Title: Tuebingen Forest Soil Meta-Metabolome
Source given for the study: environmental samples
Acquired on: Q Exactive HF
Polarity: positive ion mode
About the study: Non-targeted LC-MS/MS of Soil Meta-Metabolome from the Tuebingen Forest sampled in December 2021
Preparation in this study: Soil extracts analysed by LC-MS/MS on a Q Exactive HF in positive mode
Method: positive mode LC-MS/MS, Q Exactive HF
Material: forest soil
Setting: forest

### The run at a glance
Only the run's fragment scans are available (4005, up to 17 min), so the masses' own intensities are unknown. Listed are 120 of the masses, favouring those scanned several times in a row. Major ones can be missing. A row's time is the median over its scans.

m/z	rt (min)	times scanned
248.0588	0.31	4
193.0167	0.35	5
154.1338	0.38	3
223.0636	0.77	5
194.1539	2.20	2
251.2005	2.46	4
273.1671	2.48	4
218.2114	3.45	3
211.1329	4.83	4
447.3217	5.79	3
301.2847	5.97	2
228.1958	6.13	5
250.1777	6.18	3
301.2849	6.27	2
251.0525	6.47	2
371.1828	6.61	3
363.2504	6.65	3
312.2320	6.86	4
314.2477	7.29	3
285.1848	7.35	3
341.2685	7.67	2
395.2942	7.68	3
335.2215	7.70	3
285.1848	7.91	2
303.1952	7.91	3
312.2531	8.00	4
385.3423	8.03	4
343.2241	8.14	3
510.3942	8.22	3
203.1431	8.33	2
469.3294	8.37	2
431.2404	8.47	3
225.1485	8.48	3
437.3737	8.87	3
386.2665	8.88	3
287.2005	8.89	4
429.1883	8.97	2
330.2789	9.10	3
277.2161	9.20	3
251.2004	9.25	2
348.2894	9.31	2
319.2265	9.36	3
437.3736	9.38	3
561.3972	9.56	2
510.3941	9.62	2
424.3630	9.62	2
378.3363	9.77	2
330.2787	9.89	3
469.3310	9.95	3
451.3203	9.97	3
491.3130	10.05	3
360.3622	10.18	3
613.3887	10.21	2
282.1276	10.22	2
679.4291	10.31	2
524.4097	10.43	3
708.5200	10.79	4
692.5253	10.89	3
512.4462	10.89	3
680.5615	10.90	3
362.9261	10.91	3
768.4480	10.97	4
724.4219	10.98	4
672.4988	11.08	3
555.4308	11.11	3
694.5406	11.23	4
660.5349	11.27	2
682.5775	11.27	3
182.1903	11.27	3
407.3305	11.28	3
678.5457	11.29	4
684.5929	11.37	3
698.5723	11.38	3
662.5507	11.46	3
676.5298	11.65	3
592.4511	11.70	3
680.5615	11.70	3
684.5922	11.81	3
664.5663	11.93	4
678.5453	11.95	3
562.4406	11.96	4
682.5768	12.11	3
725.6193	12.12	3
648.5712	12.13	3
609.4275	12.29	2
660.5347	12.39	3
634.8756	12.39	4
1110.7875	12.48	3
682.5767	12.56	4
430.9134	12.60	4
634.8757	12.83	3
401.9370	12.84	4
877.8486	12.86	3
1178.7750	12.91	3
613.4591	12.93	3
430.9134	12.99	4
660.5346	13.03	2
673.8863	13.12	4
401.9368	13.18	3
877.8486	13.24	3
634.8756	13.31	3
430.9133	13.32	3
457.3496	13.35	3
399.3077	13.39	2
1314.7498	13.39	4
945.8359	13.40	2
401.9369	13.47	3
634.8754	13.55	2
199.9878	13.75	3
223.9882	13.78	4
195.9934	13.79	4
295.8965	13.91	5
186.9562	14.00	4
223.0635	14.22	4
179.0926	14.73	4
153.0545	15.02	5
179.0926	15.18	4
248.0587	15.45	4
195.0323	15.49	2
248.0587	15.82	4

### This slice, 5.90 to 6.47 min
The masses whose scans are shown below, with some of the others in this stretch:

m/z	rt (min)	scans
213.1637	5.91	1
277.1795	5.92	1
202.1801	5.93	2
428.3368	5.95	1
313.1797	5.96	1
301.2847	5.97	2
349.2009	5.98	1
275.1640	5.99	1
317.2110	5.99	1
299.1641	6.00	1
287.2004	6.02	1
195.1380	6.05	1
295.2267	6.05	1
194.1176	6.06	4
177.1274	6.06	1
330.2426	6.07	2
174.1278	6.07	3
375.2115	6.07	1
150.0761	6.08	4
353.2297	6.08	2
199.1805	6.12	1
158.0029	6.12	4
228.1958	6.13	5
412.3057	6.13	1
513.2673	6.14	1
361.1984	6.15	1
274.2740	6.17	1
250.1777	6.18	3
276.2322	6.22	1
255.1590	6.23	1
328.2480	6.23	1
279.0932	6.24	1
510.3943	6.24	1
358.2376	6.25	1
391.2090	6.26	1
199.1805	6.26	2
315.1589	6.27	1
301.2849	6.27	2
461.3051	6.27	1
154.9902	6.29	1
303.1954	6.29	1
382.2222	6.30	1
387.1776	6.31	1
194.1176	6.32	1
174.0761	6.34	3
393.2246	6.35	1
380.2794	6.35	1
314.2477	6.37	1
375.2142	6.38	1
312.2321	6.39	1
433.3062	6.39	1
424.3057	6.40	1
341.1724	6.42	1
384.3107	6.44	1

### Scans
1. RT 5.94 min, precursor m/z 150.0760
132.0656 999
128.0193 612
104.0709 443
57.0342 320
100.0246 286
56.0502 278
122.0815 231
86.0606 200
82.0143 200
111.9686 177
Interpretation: C5H12NO4+; most likely C5H11NO4 as [M+H]+. No structure assigned.

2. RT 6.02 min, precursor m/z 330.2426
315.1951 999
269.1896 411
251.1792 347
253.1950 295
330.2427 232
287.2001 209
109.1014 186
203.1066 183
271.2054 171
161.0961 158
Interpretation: Tentative composition C21H32NO2+.
Peaks: 109.1014: C8H13+ | 161.0961: C11H13O+ (loss of C10H19NO) | 203.1066: C13H15O2+ (loss of C8H17N) | 251.1792: C19H23+ | 253.1950: C19H25+ (loss of C2H7NO2) | 269.1896: C19H25O+ (loss of C2H7NO) | 271.2054: C19H27O+ (loss of C2H5NO) | 287.2001: C19H27O2+ (loss of C2H5N) | 330.2427: C21H32NO2+ (precursor)

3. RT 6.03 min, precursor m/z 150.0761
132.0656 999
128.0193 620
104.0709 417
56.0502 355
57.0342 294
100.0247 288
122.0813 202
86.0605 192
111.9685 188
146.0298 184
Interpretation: C5H12NO4+; most likely C5H11NO4 as [M+H]+. No structure assigned.
Peaks: 56.0502: C3H6N+ (loss of C2H6O4) | 57.0342: C3H5O+ (loss of C2H7NO3) | 86.0605: C4H8NO+ (loss of CH2O2 + H2O) | 104.0709: C4H10NO2+ (loss of CH2O2) | 122.0813: C4H12NO3+ (loss of CO) | 132.0656: C5H10NO3+ (loss of H2O)

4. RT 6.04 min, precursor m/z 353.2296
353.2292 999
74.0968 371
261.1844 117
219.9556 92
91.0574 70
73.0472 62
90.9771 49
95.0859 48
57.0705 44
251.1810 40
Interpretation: Small ions: 95.0859 C7H11+, 74.0968 C4H12N+.

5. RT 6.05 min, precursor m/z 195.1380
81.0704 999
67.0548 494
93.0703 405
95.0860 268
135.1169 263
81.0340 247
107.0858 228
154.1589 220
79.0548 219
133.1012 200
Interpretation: Ion formula C12H19O2+; adduct and structure open.
Peaks: 67.0548: C5H7+ (loss of C7H12O2) | 79.0548: C6H7+ (loss of C6H12O2) | 81.0340: C5H5O+ (loss of C7H14O) | 81.0704: C6H9+ (loss of C6H10O2) | 93.0703: C7H9+ (loss of C5H10O2) | 95.0860: C7H11+ (loss of C5H8O2) | 107.0858: C8H11+ (loss of C4H8O2)

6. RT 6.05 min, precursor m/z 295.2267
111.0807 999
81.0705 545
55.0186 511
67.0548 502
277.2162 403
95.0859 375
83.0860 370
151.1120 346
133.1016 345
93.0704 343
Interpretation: Ion formula C18H31O3+; adduct and structure open.
Peaks: 55.0186: C3H3O+ | 67.0548: C5H7+ | 81.0705: C6H9+ | 83.0860: C6H11+ | 93.0704: C7H9+ | 95.0859: C7H11+ | 111.0807: C7H11O+ (loss of C11H20O2) | 151.1120: C10H15O+ (loss of C8H16O2) | 277.2162: C18H29O2+ (loss of H2O)

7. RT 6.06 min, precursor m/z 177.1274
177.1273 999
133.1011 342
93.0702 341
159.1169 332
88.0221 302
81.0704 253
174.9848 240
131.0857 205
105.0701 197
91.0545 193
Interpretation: Ion formula C12H17O+; adduct and structure open.
Peaks: 81.0704: C6H9+ (loss of C6H8O) | 91.0545: C7H7+ (loss of C5H10O) | 93.0702: C7H9+ (loss of C5H8O) | 105.0701: C8H9+ (loss of C4H8O) | 131.0857: C10H11+ (loss of C2H6O) | 159.1169: C12H15+ (loss of H2O) | 177.1273: C12H17O+ (precursor)

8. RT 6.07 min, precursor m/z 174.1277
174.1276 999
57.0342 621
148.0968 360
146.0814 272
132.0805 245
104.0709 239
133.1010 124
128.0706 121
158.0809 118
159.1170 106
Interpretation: Tentative composition C12H16N+.

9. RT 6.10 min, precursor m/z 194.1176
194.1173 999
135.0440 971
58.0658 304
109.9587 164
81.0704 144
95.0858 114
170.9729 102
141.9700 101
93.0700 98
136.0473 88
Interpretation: C11H16NO2+; most likely C11H15NO2 as [M+H]+. No structure assigned.
Peaks: 58.0658: C3H8N+ (loss of C8H8O2) | 81.0704: C6H9+ (loss of C5H7NO2) | 93.0700: C7H9+ (loss of C4H7NO2) | 95.0858: C7H11+ (loss of C4H5NO2) | 135.0440: C8H7O2+ (loss of C3H9N) | 194.1173: C11H16NO2+ (precursor)

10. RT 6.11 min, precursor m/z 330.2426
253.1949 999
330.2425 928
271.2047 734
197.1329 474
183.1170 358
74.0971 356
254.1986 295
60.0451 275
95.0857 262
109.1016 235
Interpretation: Ion formula C21H32NO2+; adduct and structure open.
Peaks: 60.0451: C2H6NO+ | 74.0971: C4H12N+ | 95.0857: C7H11+ | 109.1016: C8H13+ | 183.1170: C14H15+ (loss of C7H17NO2) | 197.1329: C15H17+ (loss of C6H15NO2) | 253.1949: C19H25+ (loss of C2H7NO2) | 330.2425: C21H32NO2+ (precursor)

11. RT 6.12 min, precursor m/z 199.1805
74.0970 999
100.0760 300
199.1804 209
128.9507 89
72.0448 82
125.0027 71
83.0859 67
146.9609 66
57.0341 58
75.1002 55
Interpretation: C11H23N2O+; most likely C11H22N2O as [M+H]+. No structure assigned.
Chance of each structure for C11H22N2O [M+H]+: 45% 3-cyclohexyl-1,1-diethylurea, CCN(CC)C(=O)NC1CCCCC1 | 55% something else
Peaks: 57.0341: C3H5O+ (loss of C8H18N2) | 72.0448: C3H6NO+ (loss of C8H17N) | 74.0970: C4H12N+ (loss of C7H11NO) | 83.0859: C6H11+ (loss of C5H12N2O) | 100.0760: C5H10NO+ (loss of C6H13N) | 199.1804: C11H23N2O+ (precursor)

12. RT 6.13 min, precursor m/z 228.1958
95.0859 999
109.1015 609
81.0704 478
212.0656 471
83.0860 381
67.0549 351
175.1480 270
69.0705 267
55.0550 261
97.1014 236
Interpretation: Ion formula C13H26NO2+; adduct and structure open.
Peaks: 55.0550: C4H7+ (loss of C9H19NO2) | 67.0549: C5H7+ (loss of C8H19NO2) | 69.0705: C5H9+ (loss of C8H17NO2) | 81.0704: C6H9+ (loss of C7H17NO2) | 83.0860: C6H11+ (loss of C7H15NO2) | 95.0859: C7H11+ (loss of C6H15NO2) | 97.1014: C7H13+ (loss of C6H13NO2) | 109.1015: C8H13+ (loss of C5H13NO2) | 175.1480: C13H19+ (loss of 2 H2O + NH3)

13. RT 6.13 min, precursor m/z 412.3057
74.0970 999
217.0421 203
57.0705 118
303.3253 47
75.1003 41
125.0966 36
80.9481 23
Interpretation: Tentative composition C23H42NO5+.
Peaks: 57.0705: C4H9+ | 74.0970: C4H12N+

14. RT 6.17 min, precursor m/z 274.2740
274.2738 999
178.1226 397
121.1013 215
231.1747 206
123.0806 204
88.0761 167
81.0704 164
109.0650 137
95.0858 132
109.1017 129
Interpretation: Tentative composition C16H36NO2+.

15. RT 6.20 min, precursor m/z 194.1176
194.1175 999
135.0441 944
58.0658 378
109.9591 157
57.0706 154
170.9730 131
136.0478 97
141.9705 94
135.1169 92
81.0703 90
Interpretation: Ion formula C11H16NO2+; adduct and structure open.
Peaks: 57.0706: C4H9+ (loss of C7H7NO2) | 58.0658: C3H8N+ (loss of C8H8O2) | 81.0703: C6H9+ (loss of C5H7NO2) | 135.0441: C8H7O2+ (loss of C3H9N) | 194.1175: C11H16NO2+ (precursor)

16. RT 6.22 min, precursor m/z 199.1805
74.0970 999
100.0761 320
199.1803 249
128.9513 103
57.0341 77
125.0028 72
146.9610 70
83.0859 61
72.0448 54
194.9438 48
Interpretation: C11H23N2O+; most likely C11H22N2O as [M+H]+. No structure assigned.
Chance of each structure for C11H22N2O [M+H]+: 45% 3-cyclohexyl-1,1-diethylurea, CCN(CC)C(=O)NC1CCCCC1 | 55% something else
Peaks: 57.0341: C3H5O+ (loss of C8H18N2) | 72.0448: C3H6NO+ (loss of C8H17N) | 74.0970: C4H12N+ (loss of C7H11NO) | 83.0859: C6H11+ (loss of C5H12N2O) | 100.0761: C5H10NO+ (loss of C6H13N) | 199.1803: C11H23N2O+ (precursor)

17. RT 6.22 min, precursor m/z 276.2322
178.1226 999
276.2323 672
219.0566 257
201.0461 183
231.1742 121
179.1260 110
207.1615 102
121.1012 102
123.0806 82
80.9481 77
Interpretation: Precursor loses C2H7N to 231.1742. Ranked ion formulas (unconfirmed): C18H30NO+, score 0.59. If right, neutral C18H29NO, [M+H]+. Under C18H30NO+: fragment formulas: 231.1742 C16H23O+, 178.1226 C11H16NO+, 123.0806 C8H11O+.

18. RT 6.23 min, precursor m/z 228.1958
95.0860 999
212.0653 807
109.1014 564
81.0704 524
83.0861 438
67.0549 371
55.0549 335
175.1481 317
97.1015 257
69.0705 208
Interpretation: Ion formula C13H26NO2+; adduct and structure open.
Peaks: 55.0549: C4H7+ (loss of C9H19NO2) | 67.0549: C5H7+ (loss of C8H19NO2) | 69.0705: C5H9+ (loss of C8H17NO2) | 81.0704: C6H9+ (loss of C7H17NO2) | 83.0861: C6H11+ (loss of C7H15NO2) | 95.0860: C7H11+ (loss of C6H15NO2) | 97.1015: C7H13+ (loss of C6H13NO2) | 109.1014: C8H13+ (loss of C5H13NO2) | 175.1481: C13H19+ (loss of 2 H2O + NH3)

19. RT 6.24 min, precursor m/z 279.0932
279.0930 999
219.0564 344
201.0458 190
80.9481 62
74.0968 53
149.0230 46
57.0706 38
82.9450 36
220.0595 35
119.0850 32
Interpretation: Tentative composition C18H16OP+.

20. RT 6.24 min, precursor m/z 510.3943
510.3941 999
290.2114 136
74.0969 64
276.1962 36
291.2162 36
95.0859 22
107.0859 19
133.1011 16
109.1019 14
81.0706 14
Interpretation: Ranked ion formulas (unconfirmed): C33H52NO3+, score 0.80. Under C33H52NO3+: peaks explained: 290.2114 C18H28NO2+, 276.1962 C17H26NO2+, 109.1019 C8H13+, 107.0859 C8H11+, 95.0859 C7H11+, 81.0706 C6H9+, 74.0969 C4H12N+.

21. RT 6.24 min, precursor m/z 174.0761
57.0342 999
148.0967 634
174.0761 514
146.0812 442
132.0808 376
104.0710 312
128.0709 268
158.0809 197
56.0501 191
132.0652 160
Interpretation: Ion formula C7H12NO4+; adduct and structure open.
Peaks: 56.0501: C3H6N+ (loss of C4H6O4) | 57.0342: C3H5O+ (loss of C4H7NO3) | 104.0710: C4H10NO2+ (loss of C3H2O2) | 128.0709: C6H10NO2+ (loss of CH2O2) | 132.0652: C5H10NO3+ (loss of C2H2O) | 146.0812: C6H12NO3+ (loss of CO) | 174.0761: C7H12NO4+ (precursor)

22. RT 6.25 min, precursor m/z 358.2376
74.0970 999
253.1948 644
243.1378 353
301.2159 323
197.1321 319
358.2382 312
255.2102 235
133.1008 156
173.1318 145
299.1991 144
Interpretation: Ion formula C22H32NO3+; adduct and structure open.
Peaks: 74.0970: C4H12N+ | 173.1318: C13H17+ (loss of C9H15NO3) | 197.1321: C15H17+ (loss of C7H15NO3) | 243.1378: C16H19O2+ (loss of C6H13NO) | 253.1948: C19H25+ (loss of C3H7NO3) | 255.2102: C19H27+ (loss of C3H5NO3) | 301.2159: C20H29O2+ (loss of C2H3NO) | 358.2382: C22H32NO3+ (precursor)

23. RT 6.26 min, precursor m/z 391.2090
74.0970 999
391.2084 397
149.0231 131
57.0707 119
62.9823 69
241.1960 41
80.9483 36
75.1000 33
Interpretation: Tentative composition C20H32NaO6+. Another ion of the same compound would help confirm this. Some main peaks are unassigned, so the spectrum may be mixed.

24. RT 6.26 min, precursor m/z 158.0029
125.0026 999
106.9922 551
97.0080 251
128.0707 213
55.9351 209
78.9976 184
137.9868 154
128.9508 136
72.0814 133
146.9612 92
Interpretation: No annotation.

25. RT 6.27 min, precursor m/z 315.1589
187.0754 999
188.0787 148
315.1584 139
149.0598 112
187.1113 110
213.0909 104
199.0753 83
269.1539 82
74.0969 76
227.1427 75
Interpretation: Tentatively CC(=O)c1ccc2c(c1)C(=O)CC1C(C)(C(=O)O)CCCC21C (C19H22O4, [M+H]+).
Chance of each structure for C19H22O4 [M+H]+: 56% CC(=O)c1ccc2c(c1)C(=O)CC1C(C)(C(=O)O)CCCC21C | 44% something else
Peaks: 149.0598: C9H9O2+ (loss of C10H14O2) | 187.0754: C12H11O2+ (loss of C7H12O2) | 187.1113: C13H15O+ (loss of C6H8O3) | 199.0753: C13H11O2+ (loss of C6H12O2) | 213.0909: C14H13O2+ (loss of C5H10O2) | 227.1427: C16H19O+ (loss of C3H4O3) | 269.1539: C18H21O2+ (loss of CH2O2) | 315.1584: C19H23O4+ (precursor)

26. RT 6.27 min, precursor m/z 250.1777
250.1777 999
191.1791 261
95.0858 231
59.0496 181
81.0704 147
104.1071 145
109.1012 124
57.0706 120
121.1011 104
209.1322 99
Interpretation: Ion formula C13H25NNaO2+; adduct and structure open. Another ion of the same compound would help confirm this.
Peaks: 57.0706: C4H9+ (loss of C9H16NNaO2) | 59.0496: C3H7O+ (loss of C10H18NNaO) | 81.0704: C6H9+ (loss of C7H16NNaO2) | 95.0858: C7H11+ (loss of C6H14NNaO2) | 104.1071: C5H14NO+ (loss of C8H11NaO) | 109.1012: C8H13+ (loss of C5H12NNaO2) | 250.1777: C13H25NNaO2+ (precursor)

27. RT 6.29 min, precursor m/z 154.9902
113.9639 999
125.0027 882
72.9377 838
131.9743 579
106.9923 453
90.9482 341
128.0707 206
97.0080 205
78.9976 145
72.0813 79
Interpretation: Reads as iron adduct ion (FeC4H7N2O+).

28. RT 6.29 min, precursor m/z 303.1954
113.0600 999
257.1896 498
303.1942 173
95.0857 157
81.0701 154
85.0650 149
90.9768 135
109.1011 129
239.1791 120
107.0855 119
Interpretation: C19H27O3+; most likely C19H26O3 as [M+H]+. No structure assigned.
Chance of each structure for C19H26O3 [M+H]+: 46% formestane, CC12CCC3C(CCC4=C(O)C(=O)CCC43C)C1CCC2=O | 7% CC1CCC2(C)C(=O)C=CCC2C1(C)CCC1=CC(=O)OC1 | 5% CC1=CCC(C)C2=C(C)C(C)(OC2=O)C(C)(C)C=C(C)C1=O | 42% something else
Peaks: 81.0701: C6H9+ | 85.0650: C5H9O+ | 95.0857: C7H11+ | 107.0855: C8H11+ (loss of C11H16O3) | 109.1011: C8H13+ (loss of C11H14O3) | 113.0600: C6H9O2+ (loss of C13H18O) | 239.1791: C18H23+ (loss of CH2O2 + H2O) | 257.1896: C18H25O+ (loss of CH2O2) | 303.1942: C19H27O3+ (precursor)

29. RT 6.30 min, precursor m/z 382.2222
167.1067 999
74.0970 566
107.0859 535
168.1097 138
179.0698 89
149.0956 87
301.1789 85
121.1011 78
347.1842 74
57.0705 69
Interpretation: Ion formula C20H32NO6+; adduct and structure open.
Peaks: 57.0705: C4H9+ | 107.0859: C8H11+ | 149.0956: C10H13O+ | 167.1067: C10H15O2+ | 179.0698: C10H11O3+

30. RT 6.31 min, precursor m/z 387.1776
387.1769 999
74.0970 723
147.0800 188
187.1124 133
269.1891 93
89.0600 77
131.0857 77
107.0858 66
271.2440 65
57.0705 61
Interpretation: C20H28NaO6+; most likely C20H28O6 as [M+Na]+. No structure assigned.

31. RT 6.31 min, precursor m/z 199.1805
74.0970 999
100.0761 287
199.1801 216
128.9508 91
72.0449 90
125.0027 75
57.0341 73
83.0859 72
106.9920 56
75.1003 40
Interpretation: C11H23N2O+; most likely C11H22N2O as [M+H]+. No structure assigned.
Chance of each structure for C11H22N2O [M+H]+: 45% 3-cyclohexyl-1,1-diethylurea, CCN(CC)C(=O)NC1CCCCC1 | 55% something else
Peaks: 57.0341: C3H5O+ (loss of C8H18N2) | 72.0449: C3H6NO+ (loss of C8H17N) | 74.0970: C4H12N+ (loss of C7H11NO) | 83.0859: C6H11+ (loss of C5H12N2O) | 100.0761: C5H10NO+ (loss of C6H13N) | 199.1801: C11H23N2O+ (precursor)

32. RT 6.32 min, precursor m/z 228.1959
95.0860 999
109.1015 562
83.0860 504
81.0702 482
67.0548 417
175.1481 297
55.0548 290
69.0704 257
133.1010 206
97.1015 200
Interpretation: Ion formula C13H26NO2+; adduct and structure open.
Peaks: 55.0548: C4H7+ (loss of C9H19NO2) | 67.0548: C5H7+ (loss of C8H19NO2) | 69.0704: C5H9+ (loss of C8H17NO2) | 81.0702: C6H9+ (loss of C7H17NO2) | 83.0860: C6H11+ (loss of C7H15NO2) | 95.0860: C7H11+ (loss of C6H15NO2) | 97.1015: C7H13+ (loss of C6H13NO2) | 109.1015: C8H13+ (loss of C5H13NO2) | 175.1481: C13H19+ (loss of 2 H2O + NH3)

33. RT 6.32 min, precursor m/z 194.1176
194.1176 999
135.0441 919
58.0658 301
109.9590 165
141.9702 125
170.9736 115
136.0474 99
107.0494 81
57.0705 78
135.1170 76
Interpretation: Ion formula C11H16NO2+; adduct and structure open.
Peaks: 57.0705: C4H9+ (loss of C7H7NO2) | 58.0658: C3H8N+ (loss of C8H8O2) | 107.0494: C7H7O+ (loss of C4H9NO) | 135.0441: C8H7O2+ (loss of C3H9N) | 194.1176: C11H16NO2+ (precursor)

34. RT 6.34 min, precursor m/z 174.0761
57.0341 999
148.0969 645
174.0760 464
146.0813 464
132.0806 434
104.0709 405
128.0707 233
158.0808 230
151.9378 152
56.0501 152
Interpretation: Ion formula C7H12NO4+; adduct and structure open.
Peaks: 56.0501: C3H6N+ (loss of C4H6O4) | 57.0341: C3H5O+ (loss of C4H7NO3) | 104.0709: C4H10NO2+ (loss of C3H2O2) | 128.0707: C6H10NO2+ (loss of CH2O2) | 146.0813: C6H12NO3+ (loss of CO) | 174.0760: C7H12NO4+ (precursor)

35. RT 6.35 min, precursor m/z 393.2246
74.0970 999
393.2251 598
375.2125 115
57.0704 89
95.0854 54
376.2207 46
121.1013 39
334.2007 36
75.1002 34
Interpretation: Tentative composition C20H34NaO6+. Another ion of the same compound would help confirm this. Some main peaks are unassigned, so the spectrum may be mixed.

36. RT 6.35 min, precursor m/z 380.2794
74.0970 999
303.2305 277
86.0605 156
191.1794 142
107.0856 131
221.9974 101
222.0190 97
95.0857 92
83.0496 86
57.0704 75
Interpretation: Ion formula C22H38NO4+; adduct and structure open.
Peaks: 57.0704: C4H9+ | 83.0496: C5H7O+ | 95.0857: C7H11+ | 107.0856: C8H11+ | 191.1794: C14H23+ (loss of C8H15NO4)

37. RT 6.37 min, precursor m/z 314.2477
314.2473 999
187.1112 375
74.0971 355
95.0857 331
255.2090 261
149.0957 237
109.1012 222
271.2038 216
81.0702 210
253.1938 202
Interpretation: Ion formula C21H32NO+; adduct and structure open.
Peaks: 74.0971: C4H12N+ | 81.0702: C6H9+ | 95.0857: C7H11+ | 109.1012: C8H13+ | 149.0957: C10H13O+ (loss of C11H19N) | 187.1112: C13H15O+ (loss of C8H17N) | 314.2473: C21H32NO+ (precursor)

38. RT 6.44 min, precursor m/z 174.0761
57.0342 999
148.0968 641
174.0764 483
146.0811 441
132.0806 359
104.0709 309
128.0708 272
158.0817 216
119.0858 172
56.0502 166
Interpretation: Ion formula C7H12NO4+; adduct and structure open.
Peaks: 56.0502: C3H6N+ (loss of C4H6O4) | 57.0342: C3H5O+ (loss of C4H7NO3) | 104.0709: C4H10NO2+ (loss of C3H2O2) | 128.0708: C6H10NO2+ (loss of CH2O2) | 146.0811: C6H12NO3+ (loss of CO) | 174.0764: C7H12NO4+ (precursor)

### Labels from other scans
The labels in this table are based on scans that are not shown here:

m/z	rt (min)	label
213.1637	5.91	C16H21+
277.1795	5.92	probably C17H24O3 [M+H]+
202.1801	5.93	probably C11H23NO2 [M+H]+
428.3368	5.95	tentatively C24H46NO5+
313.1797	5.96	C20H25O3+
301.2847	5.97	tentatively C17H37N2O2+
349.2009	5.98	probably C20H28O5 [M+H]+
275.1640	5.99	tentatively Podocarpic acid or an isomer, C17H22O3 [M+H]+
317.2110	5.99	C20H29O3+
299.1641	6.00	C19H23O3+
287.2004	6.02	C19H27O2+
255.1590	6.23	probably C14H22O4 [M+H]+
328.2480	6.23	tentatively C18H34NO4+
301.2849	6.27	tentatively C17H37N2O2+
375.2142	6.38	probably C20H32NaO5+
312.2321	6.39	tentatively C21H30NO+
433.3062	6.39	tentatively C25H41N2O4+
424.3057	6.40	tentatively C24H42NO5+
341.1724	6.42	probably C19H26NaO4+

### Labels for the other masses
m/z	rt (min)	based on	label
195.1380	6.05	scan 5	C12H19O2+
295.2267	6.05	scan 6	C18H31O3+
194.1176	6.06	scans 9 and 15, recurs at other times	probably C11H15NO2 [M+H]+ (perhaps background, or a peak's tail)
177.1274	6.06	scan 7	C12H17O+
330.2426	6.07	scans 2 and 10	tentatively C21H32NO2+
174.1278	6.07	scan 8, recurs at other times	tentatively C12H16N+ (perhaps background, or a peak's tail)
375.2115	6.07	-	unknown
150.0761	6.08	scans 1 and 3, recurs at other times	probably C5H11NO4 [M+H]+ (perhaps background, or a peak's tail)
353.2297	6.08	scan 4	unknown
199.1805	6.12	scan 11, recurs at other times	probably C11H22N2O [M+H]+ (perhaps background, or a peak's tail)
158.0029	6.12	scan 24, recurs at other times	unknown (perhaps background, or a peak's tail)
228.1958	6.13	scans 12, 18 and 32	C13H26NO2+
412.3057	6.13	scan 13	tentatively C23H42NO5+
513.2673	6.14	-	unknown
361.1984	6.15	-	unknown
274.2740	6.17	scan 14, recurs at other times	tentatively C16H36NO2+ (perhaps background, or a peak's tail)
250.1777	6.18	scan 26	probably C13H25NNaO2+
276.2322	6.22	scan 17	unknown
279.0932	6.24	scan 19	tentatively C18H16OP+
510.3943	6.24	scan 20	unknown
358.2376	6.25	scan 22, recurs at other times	C22H32NO3+ (perhaps background, or a peak's tail)
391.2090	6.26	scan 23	tentatively C20H32NaO6+ (the spectrum may be mixed)
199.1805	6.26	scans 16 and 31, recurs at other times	probably C11H22N2O [M+H]+ (perhaps background, or a peak's tail)
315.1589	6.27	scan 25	tentatively CC(=O)c1ccc2c(c1)C(=O)CC1C(C)(C(=O)O)CCCC21C, C19H22O4 [M+H]+
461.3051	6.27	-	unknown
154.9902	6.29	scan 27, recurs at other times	probably an iron adduct ion (perhaps background, or a peak's tail)
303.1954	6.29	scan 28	probably C19H26O3 [M+H]+
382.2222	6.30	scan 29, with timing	probably [M+NH4]+ of the molecule that gives 387.1776 (C20H28O6)
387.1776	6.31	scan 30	probably C20H28O6 [M+Na]+
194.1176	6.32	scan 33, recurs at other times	C11H16NO2+ (perhaps background, or a peak's tail)
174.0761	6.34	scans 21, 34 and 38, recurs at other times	C7H12NO4+ (perhaps background, or a peak's tail)
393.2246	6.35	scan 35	tentatively C20H34NaO6+ (the spectrum may be mixed)
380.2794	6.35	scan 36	C22H38NO4+
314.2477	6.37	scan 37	C21H32NO+
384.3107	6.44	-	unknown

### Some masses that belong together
- At 6.31 min, 2 masses probably come from one molecule, C20H28O6: 387.1776 [M+Na]+ and 382.2222 [M+NH4]+.